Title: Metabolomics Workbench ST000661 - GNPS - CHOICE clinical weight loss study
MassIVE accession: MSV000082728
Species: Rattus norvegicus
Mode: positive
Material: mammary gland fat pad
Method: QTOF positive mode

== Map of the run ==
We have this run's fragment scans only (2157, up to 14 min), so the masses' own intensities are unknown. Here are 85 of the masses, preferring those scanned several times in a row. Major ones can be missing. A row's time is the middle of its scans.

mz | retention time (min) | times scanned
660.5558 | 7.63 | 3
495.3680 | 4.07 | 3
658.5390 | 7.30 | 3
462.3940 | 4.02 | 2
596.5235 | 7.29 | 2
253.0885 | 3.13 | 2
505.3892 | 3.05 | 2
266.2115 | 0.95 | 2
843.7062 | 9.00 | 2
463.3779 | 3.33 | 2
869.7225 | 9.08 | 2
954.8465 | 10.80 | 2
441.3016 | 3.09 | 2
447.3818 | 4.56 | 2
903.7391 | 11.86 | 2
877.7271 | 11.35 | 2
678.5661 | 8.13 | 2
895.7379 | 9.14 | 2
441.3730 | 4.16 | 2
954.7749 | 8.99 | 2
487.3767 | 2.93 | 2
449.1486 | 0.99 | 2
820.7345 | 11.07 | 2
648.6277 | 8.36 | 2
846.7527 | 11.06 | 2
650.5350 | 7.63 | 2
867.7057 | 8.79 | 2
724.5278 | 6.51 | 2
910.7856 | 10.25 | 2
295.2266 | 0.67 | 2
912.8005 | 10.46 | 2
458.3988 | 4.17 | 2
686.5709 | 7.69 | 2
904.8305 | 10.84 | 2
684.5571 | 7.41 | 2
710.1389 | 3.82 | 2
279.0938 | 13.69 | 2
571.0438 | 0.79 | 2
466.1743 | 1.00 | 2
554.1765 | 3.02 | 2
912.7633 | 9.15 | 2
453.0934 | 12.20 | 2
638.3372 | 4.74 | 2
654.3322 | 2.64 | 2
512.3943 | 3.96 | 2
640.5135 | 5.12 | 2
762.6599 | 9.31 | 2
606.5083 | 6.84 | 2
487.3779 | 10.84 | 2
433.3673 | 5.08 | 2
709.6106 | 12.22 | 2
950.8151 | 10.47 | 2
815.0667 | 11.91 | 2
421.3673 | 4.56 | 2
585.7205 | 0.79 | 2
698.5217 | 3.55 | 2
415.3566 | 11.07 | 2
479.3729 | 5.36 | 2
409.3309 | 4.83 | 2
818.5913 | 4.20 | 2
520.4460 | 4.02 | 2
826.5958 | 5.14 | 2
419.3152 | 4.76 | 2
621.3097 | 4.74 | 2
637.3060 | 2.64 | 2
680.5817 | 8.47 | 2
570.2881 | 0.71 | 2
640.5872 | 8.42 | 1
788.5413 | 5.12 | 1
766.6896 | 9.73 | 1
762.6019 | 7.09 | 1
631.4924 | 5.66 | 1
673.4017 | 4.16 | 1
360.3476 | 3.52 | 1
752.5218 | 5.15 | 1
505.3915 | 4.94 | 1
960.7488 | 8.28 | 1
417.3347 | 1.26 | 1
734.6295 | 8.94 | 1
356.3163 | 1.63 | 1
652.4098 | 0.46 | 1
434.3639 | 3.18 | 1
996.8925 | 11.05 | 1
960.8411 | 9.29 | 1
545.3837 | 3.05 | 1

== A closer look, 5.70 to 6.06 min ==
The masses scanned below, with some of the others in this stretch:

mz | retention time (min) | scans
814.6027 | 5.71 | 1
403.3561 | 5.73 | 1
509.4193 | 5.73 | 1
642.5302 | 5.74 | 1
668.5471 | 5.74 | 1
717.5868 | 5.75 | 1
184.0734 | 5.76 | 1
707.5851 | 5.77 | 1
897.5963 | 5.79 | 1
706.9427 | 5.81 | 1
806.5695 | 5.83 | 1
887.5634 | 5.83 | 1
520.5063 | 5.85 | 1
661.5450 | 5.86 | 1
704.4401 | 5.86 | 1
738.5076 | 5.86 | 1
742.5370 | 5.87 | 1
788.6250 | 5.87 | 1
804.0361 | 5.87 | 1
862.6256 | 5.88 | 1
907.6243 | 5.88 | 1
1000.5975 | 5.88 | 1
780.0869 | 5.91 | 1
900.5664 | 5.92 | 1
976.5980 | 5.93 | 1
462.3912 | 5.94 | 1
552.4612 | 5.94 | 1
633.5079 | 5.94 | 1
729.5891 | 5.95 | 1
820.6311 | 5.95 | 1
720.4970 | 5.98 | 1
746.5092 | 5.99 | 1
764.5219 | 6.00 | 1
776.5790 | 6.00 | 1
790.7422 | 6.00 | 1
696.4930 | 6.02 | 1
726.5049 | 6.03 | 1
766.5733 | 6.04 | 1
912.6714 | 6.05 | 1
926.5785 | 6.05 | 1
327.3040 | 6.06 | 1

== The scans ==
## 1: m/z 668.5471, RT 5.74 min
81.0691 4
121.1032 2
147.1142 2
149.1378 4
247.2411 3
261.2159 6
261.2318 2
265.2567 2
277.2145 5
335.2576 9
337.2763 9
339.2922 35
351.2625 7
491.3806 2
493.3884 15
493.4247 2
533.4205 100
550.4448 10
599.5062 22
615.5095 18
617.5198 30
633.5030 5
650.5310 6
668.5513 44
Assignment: Best ion formula, uncertain: C39H74NO7+. A better scan would help confirm this.

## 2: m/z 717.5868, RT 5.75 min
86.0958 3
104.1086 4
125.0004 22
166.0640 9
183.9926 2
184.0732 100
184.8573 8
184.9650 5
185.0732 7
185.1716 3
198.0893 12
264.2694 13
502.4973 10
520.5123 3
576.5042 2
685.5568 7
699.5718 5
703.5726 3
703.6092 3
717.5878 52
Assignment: Lipid: SM 35:1;O2 (C40H81N2O6P, [M+H]+).
Fragment ions: 717.5878 C40H82N2O6P+ precursor; 502.4973 C34H64NO+; 264.2694 C18H34N+; 198.0893 C6H17NO4P+; 184.0732 C5H15NO4P+; 166.0640 C5H13NO3P+; 125.0004 C2H6O4P+

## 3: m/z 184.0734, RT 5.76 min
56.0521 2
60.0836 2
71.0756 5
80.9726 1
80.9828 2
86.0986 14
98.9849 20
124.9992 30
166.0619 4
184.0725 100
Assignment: Ion formula C5H15NO4P+; adduct and structure open.
Fragment ions: 184.0725 C5H15NO4P+ precursor; 166.0619 C5H13NO3P+ (loss of H2O); 124.9992 C2H6O4P+ (loss of C3H9N); 98.9849 H4O4P+ (loss of C5H11N)

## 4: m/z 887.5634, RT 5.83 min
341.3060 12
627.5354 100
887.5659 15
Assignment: Likely formula C47H83O13P ([M+H]+, ion C47H84O13P+).
Fragment ions: 887.5659 C47H84O13P+ precursor; 627.5354 C41H71O4+; 341.3060 C21H41O3+

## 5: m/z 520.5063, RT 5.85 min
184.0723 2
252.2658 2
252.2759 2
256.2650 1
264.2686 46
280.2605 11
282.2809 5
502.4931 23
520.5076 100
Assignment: Ion formula C34H66NO2+; adduct and structure open. A better scan would help confirm this.
Fragment ions: 520.5076 C34H66NO2+ precursor; 282.2809 C18H36NO+; 264.2686 C18H34N+

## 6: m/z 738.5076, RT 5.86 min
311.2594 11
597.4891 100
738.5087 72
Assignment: phosphatidylethanolamine; PE 36:5; C41H72NO8P; [M+H]+.
Fragment ions: 738.5087 C41H73NO8P+ precursor; 597.4891 C39H65O4+; 311.2594 C19H35O3+

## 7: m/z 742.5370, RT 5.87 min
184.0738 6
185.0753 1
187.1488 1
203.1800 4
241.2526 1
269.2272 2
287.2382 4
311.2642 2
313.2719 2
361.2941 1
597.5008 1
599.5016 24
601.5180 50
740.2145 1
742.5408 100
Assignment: Level 4: C41H77NO8P+.
Fragment ions: 742.5408 C41H77NO8P+ precursor; 601.5180 C39H69O4+; 599.5016 C39H67O4+; 287.2382 C20H31O+; 269.2272 C20H29+; 203.1800 C15H23+; 184.0738 C5H15NO4P+

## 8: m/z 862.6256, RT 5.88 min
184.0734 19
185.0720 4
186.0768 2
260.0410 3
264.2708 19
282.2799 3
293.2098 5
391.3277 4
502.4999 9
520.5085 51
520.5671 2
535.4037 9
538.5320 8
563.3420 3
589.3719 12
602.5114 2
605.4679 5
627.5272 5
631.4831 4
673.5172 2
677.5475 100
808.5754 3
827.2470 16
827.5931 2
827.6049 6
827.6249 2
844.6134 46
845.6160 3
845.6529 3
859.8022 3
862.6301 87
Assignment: Likely formula C46H87NO13 ([M+H]+, ion C46H88NO13+).
Fragment ions: 862.6301 C46H88NO13+ precursor; 844.6134 C46H86NO12+ (loss of H2O); 520.5085 C34H66NO2+; 502.4999 C34H64NO+; 293.2098 C18H29O3+

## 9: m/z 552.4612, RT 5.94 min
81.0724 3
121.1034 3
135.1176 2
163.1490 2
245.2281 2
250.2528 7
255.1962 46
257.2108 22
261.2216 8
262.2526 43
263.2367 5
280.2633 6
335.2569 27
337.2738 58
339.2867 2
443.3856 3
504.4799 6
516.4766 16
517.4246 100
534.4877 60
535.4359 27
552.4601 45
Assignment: Ion formula C33H62NO5+; adduct and structure open.
Fragment ions: 552.4601 C33H62NO5+ precursor; 535.4359 C33H59O5+ (loss of NH3); 517.4246 C33H57O4+ (loss of H2O + NH3); 337.2738 C21H37O3+; 335.2569 C21H35O3+; 280.2633 C18H34NO+; 263.2367 C18H31O+; 262.2526 C18H32N+; 261.2216 C18H29O+; 257.2108 C15H29O3+; 255.1962 C15H27O3+; 250.2528 C17H32N+

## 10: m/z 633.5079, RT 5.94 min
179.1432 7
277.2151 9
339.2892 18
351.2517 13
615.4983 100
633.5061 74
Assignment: Best ion formula, uncertain: C39H69O6+.
Fragment ions: 633.5061 C39H69O6+ precursor; 615.4983 C39H67O5+ (loss of H2O); 351.2517 C21H35O4+; 339.2892 C21H39O3+; 277.2151 C18H29O2+; 179.1432 C12H19O+

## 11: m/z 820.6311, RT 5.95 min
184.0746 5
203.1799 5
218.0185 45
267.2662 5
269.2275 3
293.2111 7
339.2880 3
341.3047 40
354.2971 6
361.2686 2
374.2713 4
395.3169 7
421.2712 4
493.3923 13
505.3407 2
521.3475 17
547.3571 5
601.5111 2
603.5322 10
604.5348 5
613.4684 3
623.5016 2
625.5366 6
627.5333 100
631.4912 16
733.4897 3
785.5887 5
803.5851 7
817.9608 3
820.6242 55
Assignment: Best ion formula, uncertain: C47H87N3O6P+. This ion alone may not settle the call.

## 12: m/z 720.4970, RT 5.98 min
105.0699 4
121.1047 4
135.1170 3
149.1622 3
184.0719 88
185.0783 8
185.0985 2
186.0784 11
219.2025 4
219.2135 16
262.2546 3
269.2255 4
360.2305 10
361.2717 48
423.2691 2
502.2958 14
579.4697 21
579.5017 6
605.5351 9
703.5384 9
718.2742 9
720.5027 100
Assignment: Ion formula C41H71NO7P+; adduct and structure open. A better scan would help confirm this.

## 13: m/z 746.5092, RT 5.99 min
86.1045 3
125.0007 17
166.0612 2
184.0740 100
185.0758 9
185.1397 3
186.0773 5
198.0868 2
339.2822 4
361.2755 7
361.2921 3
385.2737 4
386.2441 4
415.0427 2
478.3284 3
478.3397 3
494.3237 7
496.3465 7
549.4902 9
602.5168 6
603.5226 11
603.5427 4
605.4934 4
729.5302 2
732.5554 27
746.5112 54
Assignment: Best ion formula, uncertain: C43H73NO7P+. Class: Glycerophospholipids. A better scan would help confirm this.
Fragment ions: 746.5112 C43H73NO7P+ precursor; 602.5168 C38H68NO4+; 549.4902 C35H65O4+; 494.3237 C24H49NO7P+; 386.2441 C20H37NO4P+; 361.2755 C23H37O3+; 186.0773 C8H12NO4+; 184.0740 C5H15NO4P+; 125.0007 C2H6O4P+

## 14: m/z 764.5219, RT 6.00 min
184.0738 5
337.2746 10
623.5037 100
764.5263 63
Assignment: Ion formula C43H75NO8P+; adduct and structure open.
Fragment ions: 764.5263 C43H75NO8P+ precursor; 623.5037 C41H67O4+; 337.2746 C21H37O3+; 184.0738 C5H15NO4P+

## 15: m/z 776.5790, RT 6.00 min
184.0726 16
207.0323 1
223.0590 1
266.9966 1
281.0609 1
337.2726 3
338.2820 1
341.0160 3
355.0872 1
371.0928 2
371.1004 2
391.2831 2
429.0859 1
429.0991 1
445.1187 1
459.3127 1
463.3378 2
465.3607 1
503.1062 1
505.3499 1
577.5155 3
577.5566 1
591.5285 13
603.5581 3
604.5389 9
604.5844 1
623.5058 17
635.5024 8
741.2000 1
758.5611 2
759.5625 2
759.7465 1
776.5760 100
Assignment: Reads as siloxane background ion. A better scan would help confirm this.

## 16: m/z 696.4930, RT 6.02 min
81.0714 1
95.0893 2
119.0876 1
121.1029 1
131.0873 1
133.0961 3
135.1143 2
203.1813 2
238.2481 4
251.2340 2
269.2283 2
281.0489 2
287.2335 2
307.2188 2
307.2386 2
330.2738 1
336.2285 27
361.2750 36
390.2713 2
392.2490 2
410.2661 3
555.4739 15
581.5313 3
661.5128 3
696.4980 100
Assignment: A weak lead: PE O-34:5, C39H70NO7P, [M+H]+.
Fragment ions: 696.4980 C39H71NO7P+ precursor; 410.2661 C19H41NO6P+; 361.2750 C23H37O3+; 336.2285 C16H35NO4P+; 307.2386 C16H36O3P+; 269.2283 C20H29+

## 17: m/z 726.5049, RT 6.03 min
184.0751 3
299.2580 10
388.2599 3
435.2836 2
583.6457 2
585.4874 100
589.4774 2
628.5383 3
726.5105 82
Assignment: phosphatidylethanolamine; PE 35:4; C40H72NO8P; [M+H]+. Only the total of carbons and double bonds is known.
Fragment ions: 726.5105 C40H73NO8P+ precursor; 585.4874 C38H65O4+; 299.2580 C18H35O3+

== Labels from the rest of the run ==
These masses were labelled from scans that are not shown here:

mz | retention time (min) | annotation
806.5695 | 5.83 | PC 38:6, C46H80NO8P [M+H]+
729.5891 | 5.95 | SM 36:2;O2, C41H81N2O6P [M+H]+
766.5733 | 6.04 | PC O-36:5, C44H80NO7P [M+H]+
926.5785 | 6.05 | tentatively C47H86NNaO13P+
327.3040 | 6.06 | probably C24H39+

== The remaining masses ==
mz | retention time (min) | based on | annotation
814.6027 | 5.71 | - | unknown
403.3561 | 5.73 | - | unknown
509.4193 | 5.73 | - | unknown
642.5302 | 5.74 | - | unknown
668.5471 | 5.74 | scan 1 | tentatively C39H74NO7+
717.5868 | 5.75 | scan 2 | SM 35:1;O2, C40H81N2O6P [M+H]+
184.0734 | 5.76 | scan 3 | C5H15NO4P+
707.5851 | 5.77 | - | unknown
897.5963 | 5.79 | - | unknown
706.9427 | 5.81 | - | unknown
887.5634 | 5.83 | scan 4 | probably C47H83O13P [M+H]+
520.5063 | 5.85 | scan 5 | probably C34H66NO2+
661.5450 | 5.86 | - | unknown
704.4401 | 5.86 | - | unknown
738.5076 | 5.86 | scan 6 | PE 36:5, C41H72NO8P [M+H]+
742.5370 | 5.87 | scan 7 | C41H77NO8P+
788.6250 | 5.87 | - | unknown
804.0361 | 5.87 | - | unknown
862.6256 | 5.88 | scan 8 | probably C46H87NO13 [M+H]+
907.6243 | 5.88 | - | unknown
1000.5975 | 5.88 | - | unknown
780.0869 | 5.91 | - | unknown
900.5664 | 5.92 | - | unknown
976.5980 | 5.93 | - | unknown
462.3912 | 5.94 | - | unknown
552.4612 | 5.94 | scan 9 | C33H62NO5+
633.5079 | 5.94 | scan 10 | tentatively C39H69O6+
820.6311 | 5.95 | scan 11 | tentatively C47H87N3O6P+
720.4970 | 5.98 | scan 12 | probably C41H71NO7P+
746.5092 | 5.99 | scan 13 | tentatively C43H73NO7P+
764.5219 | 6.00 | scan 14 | C43H75NO8P+
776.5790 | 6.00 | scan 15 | probably a siloxane background ion
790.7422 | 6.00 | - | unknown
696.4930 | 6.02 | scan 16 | tentatively PE O-34:5, C39H70NO7P [M+H]+
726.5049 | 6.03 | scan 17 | PE 35:4, C40H72NO8P [M+H]+
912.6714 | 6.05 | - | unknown